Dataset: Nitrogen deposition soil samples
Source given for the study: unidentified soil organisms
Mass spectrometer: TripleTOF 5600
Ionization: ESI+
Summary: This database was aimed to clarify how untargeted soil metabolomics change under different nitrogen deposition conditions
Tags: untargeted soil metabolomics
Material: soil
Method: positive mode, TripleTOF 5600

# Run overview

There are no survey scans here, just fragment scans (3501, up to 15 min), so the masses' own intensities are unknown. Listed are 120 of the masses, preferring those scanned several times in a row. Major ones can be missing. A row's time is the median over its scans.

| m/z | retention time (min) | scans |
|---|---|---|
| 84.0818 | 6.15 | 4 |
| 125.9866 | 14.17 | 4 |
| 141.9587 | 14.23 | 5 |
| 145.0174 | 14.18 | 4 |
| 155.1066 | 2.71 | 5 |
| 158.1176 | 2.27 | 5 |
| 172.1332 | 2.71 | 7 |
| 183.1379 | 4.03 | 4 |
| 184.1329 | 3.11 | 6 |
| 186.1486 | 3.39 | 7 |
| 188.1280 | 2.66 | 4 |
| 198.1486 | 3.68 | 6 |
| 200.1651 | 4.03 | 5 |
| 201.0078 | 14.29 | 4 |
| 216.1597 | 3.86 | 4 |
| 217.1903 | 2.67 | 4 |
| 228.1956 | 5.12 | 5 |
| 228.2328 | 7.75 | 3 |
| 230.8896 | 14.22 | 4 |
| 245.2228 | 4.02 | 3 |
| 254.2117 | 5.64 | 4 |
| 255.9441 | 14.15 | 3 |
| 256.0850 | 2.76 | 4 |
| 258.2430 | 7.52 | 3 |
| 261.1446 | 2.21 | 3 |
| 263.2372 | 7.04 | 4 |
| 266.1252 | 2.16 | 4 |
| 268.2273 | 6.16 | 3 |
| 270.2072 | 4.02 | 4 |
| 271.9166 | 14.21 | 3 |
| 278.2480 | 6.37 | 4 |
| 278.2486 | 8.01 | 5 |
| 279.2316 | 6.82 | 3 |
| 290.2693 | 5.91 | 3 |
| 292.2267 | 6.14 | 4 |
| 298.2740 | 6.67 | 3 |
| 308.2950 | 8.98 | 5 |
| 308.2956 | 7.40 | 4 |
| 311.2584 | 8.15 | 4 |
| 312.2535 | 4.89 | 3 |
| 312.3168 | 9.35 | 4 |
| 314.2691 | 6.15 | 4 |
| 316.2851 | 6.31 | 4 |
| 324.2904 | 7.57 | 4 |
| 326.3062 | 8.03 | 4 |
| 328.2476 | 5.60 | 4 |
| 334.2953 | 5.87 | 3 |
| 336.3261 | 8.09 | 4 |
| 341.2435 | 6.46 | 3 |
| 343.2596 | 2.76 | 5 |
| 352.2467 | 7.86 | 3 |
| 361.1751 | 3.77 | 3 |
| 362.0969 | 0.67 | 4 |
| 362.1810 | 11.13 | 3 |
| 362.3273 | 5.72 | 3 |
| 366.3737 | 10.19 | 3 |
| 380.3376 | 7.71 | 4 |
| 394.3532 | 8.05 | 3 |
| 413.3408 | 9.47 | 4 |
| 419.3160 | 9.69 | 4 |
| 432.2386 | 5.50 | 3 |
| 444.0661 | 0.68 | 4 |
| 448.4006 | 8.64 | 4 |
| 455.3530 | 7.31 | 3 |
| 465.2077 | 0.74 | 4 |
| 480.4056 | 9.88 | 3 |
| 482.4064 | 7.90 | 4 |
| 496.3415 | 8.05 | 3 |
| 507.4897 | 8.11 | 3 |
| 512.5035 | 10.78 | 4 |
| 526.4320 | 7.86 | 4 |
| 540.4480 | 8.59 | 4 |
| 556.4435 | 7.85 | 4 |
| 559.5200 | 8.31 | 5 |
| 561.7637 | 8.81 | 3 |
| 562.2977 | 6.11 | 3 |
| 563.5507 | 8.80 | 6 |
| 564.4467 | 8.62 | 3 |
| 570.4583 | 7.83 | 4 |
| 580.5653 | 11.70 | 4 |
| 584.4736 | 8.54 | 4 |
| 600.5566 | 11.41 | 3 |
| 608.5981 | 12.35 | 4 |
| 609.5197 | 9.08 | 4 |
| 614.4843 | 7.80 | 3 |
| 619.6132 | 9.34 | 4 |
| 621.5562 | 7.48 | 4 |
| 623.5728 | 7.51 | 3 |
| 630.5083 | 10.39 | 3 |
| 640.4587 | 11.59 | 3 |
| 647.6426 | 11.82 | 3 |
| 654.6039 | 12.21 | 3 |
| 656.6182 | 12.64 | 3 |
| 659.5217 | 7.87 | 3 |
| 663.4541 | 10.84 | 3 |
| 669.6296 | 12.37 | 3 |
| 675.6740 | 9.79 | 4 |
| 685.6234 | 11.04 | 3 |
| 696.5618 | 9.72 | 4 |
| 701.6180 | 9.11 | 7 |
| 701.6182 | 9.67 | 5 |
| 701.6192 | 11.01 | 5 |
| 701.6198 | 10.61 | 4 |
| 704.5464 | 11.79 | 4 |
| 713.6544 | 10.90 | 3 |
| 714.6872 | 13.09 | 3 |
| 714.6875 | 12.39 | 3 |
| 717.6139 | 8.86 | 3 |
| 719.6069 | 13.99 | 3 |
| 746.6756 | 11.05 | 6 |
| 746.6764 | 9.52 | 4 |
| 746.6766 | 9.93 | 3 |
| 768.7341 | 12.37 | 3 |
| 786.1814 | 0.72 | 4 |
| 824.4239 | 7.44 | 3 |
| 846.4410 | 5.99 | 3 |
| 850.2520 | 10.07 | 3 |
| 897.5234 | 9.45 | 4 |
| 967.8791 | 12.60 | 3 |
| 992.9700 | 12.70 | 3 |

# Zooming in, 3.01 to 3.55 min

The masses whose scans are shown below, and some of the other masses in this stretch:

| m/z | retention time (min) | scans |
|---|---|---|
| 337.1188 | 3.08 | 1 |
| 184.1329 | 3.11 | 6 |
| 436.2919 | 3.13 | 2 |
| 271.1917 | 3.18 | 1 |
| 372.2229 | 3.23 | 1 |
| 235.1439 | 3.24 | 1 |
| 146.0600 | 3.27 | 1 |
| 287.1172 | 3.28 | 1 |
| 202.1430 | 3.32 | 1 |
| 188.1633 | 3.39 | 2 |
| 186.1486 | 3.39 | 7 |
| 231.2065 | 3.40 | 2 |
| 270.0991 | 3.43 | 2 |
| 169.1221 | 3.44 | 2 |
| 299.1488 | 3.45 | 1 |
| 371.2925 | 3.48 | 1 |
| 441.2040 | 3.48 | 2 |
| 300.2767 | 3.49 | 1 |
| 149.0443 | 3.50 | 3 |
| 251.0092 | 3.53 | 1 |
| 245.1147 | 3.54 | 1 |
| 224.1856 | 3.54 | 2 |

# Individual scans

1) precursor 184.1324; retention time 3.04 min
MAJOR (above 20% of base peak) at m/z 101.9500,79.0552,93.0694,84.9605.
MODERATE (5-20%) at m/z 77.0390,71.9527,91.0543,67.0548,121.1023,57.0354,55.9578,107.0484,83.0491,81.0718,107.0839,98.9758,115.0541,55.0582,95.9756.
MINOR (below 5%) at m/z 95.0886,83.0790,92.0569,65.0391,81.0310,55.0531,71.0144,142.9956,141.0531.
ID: Composition C10H18NO2+; not identified further. Some main peaks are unassigned, so the spectrum may be mixed.

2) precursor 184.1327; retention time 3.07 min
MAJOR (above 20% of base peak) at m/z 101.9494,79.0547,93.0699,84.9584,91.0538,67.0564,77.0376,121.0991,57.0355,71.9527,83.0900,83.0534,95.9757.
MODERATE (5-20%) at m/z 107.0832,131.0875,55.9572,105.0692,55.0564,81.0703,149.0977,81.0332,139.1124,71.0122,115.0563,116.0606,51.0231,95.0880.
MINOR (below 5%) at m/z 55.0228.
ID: Composition C10H18NO2+; not identified further. A better scan would help confirm this. Some main peaks are unassigned, so the spectrum may be mixed.

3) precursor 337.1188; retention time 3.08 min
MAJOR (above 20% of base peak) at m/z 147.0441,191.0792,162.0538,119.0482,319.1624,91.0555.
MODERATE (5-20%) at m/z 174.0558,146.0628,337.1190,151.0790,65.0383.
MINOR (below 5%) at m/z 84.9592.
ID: Composition C19H17N2O4+; not identified further. Estimated probability 0.98.
Assigned peaks: 337.1190 = precursor | 174.0558 = C10H8NO2+ | 147.0441 = C9H7O2+ | 119.0482 = C8H7O+ | 91.0555 = C7H7+ | 65.0383 = C5H5+

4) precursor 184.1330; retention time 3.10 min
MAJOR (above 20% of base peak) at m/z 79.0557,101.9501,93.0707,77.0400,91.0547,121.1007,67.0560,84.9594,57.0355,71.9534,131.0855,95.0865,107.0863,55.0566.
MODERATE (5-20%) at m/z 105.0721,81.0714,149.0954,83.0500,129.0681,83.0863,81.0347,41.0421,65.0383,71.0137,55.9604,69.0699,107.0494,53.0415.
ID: Composition C10H18NO2+; not identified further.

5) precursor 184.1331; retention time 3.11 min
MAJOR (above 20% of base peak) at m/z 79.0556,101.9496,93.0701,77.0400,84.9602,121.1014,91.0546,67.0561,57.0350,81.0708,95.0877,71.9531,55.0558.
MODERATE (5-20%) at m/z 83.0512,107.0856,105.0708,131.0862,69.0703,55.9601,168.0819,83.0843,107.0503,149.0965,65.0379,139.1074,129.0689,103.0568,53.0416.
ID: Composition C10H18NO2+; not identified further. A better scan would help confirm this.

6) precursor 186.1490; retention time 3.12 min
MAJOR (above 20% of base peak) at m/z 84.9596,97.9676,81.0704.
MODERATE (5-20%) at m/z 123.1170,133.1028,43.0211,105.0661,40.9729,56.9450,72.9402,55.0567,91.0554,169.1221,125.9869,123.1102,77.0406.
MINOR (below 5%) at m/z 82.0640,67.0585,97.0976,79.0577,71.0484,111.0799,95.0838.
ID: Composition C10H20NO2+; not identified further. Some main peaks are unassigned, so the spectrum may be mixed.

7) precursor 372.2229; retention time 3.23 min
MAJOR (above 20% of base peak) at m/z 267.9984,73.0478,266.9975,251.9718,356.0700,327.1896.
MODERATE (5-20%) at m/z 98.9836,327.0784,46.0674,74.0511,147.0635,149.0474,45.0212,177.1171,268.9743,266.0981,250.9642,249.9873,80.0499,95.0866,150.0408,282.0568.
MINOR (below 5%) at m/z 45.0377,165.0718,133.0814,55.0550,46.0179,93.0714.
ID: Small ions: 95.0866 C7H11+, 80.0499 C5H6N+.

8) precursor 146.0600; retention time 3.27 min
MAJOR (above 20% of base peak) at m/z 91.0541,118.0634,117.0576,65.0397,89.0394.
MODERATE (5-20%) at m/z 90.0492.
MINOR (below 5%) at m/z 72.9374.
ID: Composition C9H8NO+; not identified further. Estimated probability 1.00.
Assigned peaks: 117.0576 = C8H7N+• | 91.0541 = C7H7+ | 89.0394 = C7H5+ | 65.0397 = C5H5+

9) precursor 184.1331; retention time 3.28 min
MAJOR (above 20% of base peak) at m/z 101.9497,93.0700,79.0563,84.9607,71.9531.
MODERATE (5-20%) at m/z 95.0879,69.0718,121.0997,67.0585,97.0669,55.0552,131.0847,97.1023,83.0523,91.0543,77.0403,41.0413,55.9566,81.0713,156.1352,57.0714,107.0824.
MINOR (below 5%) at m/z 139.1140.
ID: Composition C10H18NO2+; not identified further. A better scan would help confirm this. Some main peaks are unassigned, so the spectrum may be mixed.

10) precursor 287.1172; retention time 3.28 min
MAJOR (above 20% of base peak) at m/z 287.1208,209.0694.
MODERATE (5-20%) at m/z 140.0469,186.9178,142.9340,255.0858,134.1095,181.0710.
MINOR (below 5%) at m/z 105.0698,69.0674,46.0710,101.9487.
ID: Precursor loses C6H6 to 209.0694. Small ions: 105.0698 C8H9+.

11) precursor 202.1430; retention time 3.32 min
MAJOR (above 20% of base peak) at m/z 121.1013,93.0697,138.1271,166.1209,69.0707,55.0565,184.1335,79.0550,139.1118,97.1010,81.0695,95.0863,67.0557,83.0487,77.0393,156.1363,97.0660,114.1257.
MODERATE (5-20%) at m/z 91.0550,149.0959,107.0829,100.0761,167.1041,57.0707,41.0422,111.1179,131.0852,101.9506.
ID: Composition C10H20NO3+; not identified further. Estimated probability 1.00.
Assigned peaks: 184.1335 = C10H18NO2+ | 149.0959 = C10H13O+ | 139.1118 = C9H15O+ | 138.1271 = C9H16N+ | 131.0852 = C10H11+ | 121.1013 = C9H13+ | 111.1179 = C8H15+ | 100.0761 = C5H10NO+ | 97.1010 = C7H13+ | 97.0660 = C6H9O+ | 95.0863 = C7H11+ | 93.0697 = C7H9+ | 91.0550 = C7H7+ | 83.0487 = C5H7O+ | 81.0695 = C6H9+ | 79.0550 = C6H7+ | 77.0393 = C6H5+ | 69.0707 = C5H9+ | 57.0707 = C4H9+

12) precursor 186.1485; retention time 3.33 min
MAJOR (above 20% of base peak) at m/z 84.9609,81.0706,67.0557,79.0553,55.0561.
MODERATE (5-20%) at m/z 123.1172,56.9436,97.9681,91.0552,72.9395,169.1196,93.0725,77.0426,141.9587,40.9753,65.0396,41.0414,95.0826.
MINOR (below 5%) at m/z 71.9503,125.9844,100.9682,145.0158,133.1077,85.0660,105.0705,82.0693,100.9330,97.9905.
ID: Composition C10H20NO2+; not identified further. A better scan would help confirm this.

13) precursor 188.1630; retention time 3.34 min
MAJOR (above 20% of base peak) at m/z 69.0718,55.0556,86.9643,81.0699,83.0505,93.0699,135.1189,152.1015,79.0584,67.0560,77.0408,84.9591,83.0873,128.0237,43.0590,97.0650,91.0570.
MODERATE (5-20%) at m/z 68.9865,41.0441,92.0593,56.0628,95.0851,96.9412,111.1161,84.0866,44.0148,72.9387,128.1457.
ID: Small ions: 111.1161 C8H15+.

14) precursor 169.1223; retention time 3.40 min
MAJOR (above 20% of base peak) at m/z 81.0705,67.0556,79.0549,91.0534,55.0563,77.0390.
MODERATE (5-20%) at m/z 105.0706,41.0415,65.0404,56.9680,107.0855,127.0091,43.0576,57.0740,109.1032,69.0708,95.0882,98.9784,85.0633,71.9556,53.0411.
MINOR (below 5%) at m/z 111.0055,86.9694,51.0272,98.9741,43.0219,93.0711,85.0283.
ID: Composition C10H17O2+; not identified further. Another ion of the same compound would help confirm this. Estimated probability 0.98.
Assigned peaks: 107.0855 = C8H11+ | 105.0706 = C8H9+ | 93.0711 = C7H9+ | 91.0534 = C7H7+ | 81.0705 = C6H9+ | 79.0549 = C6H7+ | 77.0390 = C6H5+ | 69.0708 = C5H9+

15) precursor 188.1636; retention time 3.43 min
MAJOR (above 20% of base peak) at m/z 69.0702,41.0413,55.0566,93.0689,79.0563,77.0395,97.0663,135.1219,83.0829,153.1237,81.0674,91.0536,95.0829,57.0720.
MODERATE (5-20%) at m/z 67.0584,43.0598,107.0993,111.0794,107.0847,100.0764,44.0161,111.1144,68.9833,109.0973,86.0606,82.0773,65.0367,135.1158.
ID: Ion formula probably C10H22NO2+. A better scan would help confirm this. Some main peaks are unassigned, so the spectrum may be mixed.

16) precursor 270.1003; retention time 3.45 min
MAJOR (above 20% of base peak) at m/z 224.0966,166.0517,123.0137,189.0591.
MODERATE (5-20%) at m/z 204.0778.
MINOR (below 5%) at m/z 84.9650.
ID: Formula candidates: C12H17ClN3O2+ 0.55; C9H20NO6S+ 0.17. If right, neutral C12H16ClN3O2, [M+H]+. If C12H17ClN3O2+: peaks explained: 224.0966 C11H15ClN3+, 204.0778 C9H15ClNO2+.

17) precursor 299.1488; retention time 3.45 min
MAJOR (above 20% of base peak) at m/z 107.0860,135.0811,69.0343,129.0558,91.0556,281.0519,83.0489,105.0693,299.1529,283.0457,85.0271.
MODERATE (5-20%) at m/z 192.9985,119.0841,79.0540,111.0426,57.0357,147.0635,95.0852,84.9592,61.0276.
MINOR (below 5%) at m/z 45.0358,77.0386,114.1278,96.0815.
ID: Likely formula C15H22O6 ([M+H]+, ion C15H23O6+). Estimated probability 0.92.
Assigned peaks: 299.1529 = precursor | 135.0811 = C9H11O+ | 129.0558 = C6H9O3+ | 107.0860 = C8H11+ | 105.0693 = C8H9+ | 95.0852 = C7H11+ | 83.0489 = C5H7O+ | 79.0540 = C6H7+ | 77.0386 = C6H5+ | 69.0343 = C4H5O+ | 61.0276 = C2H5O2+
Structure candidates for C15H22O6 [M+H]+, most likely first: Cc1ccc(C2OC(CO)C(O)C(C(O)CO)O2)cc1C, p=0.18 | Cc1ccc(C2OCC(O)C(C(O)C(O)CO)O2)cc1C, p=0.04 | none of these, p=0.78

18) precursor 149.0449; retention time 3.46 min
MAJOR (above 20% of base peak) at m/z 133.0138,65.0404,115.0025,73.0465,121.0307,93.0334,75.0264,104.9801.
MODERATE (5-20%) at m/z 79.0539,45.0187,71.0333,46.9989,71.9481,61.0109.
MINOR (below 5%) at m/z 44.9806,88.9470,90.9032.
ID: Small ions: 79.0539 C6H7+.

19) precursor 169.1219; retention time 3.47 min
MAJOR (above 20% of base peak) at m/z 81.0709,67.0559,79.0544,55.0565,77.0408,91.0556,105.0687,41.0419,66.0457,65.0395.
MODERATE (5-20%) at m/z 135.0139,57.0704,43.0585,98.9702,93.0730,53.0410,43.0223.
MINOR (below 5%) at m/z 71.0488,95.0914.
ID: Composition C10H17O2+; not identified further. Another ion of the same compound would help confirm this.

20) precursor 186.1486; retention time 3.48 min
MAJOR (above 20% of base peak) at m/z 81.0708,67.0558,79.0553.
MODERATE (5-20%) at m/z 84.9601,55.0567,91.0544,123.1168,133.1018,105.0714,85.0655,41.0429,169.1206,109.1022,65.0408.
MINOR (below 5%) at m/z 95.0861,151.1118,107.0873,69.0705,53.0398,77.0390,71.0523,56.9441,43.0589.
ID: Composition C10H20NO2+; not identified further. Estimated probability 1.00.
Assigned peaks: 151.1118 = C10H15O+ | 133.1018 = C10H13+ | 123.1168 = C9H15+ | 109.1022 = C8H13+ | 95.0861 = C7H11+ | 91.0544 = C7H7+ | 85.0655 = C5H9O+ | 81.0708 = C6H9+ | 79.0553 = C6H7+

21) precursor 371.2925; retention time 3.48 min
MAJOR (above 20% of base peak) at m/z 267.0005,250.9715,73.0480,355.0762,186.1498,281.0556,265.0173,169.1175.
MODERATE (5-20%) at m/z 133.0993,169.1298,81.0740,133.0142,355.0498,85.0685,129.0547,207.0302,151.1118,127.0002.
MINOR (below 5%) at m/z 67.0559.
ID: Reads as siloxane background ion. Estimated probability 0.95.

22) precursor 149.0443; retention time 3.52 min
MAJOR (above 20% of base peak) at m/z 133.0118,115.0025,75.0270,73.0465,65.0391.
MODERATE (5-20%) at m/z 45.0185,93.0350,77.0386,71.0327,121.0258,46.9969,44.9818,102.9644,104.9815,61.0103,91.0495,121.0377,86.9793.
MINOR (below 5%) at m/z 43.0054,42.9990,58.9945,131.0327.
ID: Small ions: 65.0391 C5H5+.

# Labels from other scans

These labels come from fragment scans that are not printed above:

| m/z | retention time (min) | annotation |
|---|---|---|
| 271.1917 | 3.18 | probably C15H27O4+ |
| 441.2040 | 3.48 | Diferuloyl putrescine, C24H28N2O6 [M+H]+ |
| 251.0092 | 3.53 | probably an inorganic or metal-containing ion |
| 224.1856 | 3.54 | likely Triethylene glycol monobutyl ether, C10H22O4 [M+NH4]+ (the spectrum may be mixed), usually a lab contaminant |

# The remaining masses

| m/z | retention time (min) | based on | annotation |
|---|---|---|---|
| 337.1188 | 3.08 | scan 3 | C19H17N2O4+ |
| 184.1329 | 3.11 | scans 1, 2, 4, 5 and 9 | probably C10H18NO2+ (the spectrum may be mixed) |
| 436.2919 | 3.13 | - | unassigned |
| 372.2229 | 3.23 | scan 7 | unassigned |
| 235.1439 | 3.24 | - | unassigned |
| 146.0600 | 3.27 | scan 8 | C9H8NO+ |
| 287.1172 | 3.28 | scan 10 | unassigned |
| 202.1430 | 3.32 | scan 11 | C10H20NO3+ |
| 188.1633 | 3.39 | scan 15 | tentatively C10H22NO2+ (the spectrum may be mixed) |
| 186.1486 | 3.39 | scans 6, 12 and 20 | probably C10H20NO2+ (the spectrum may be mixed) |
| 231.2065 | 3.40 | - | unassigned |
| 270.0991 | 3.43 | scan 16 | unassigned |
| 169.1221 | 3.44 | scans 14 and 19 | probably C10H17O2+ |
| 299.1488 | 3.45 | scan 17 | probably C15H22O6 [M+H]+ |
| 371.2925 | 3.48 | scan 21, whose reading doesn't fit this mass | unassigned |
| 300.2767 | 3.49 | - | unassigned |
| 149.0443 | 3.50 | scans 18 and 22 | unassigned |
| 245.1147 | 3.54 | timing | probably [M+K]+ of the molecule that gives 224.1856 (likely Triethylene glycol monobutyl ether), usually a lab contaminant |

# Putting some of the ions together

- At 3.54 min, 2 masses probably come from one molecule, likely Triethylene glycol monobutyl ether (C10H22O4), usually a lab contaminant: 224.1856 [M+NH4]+ and 245.1147 [M+K]+.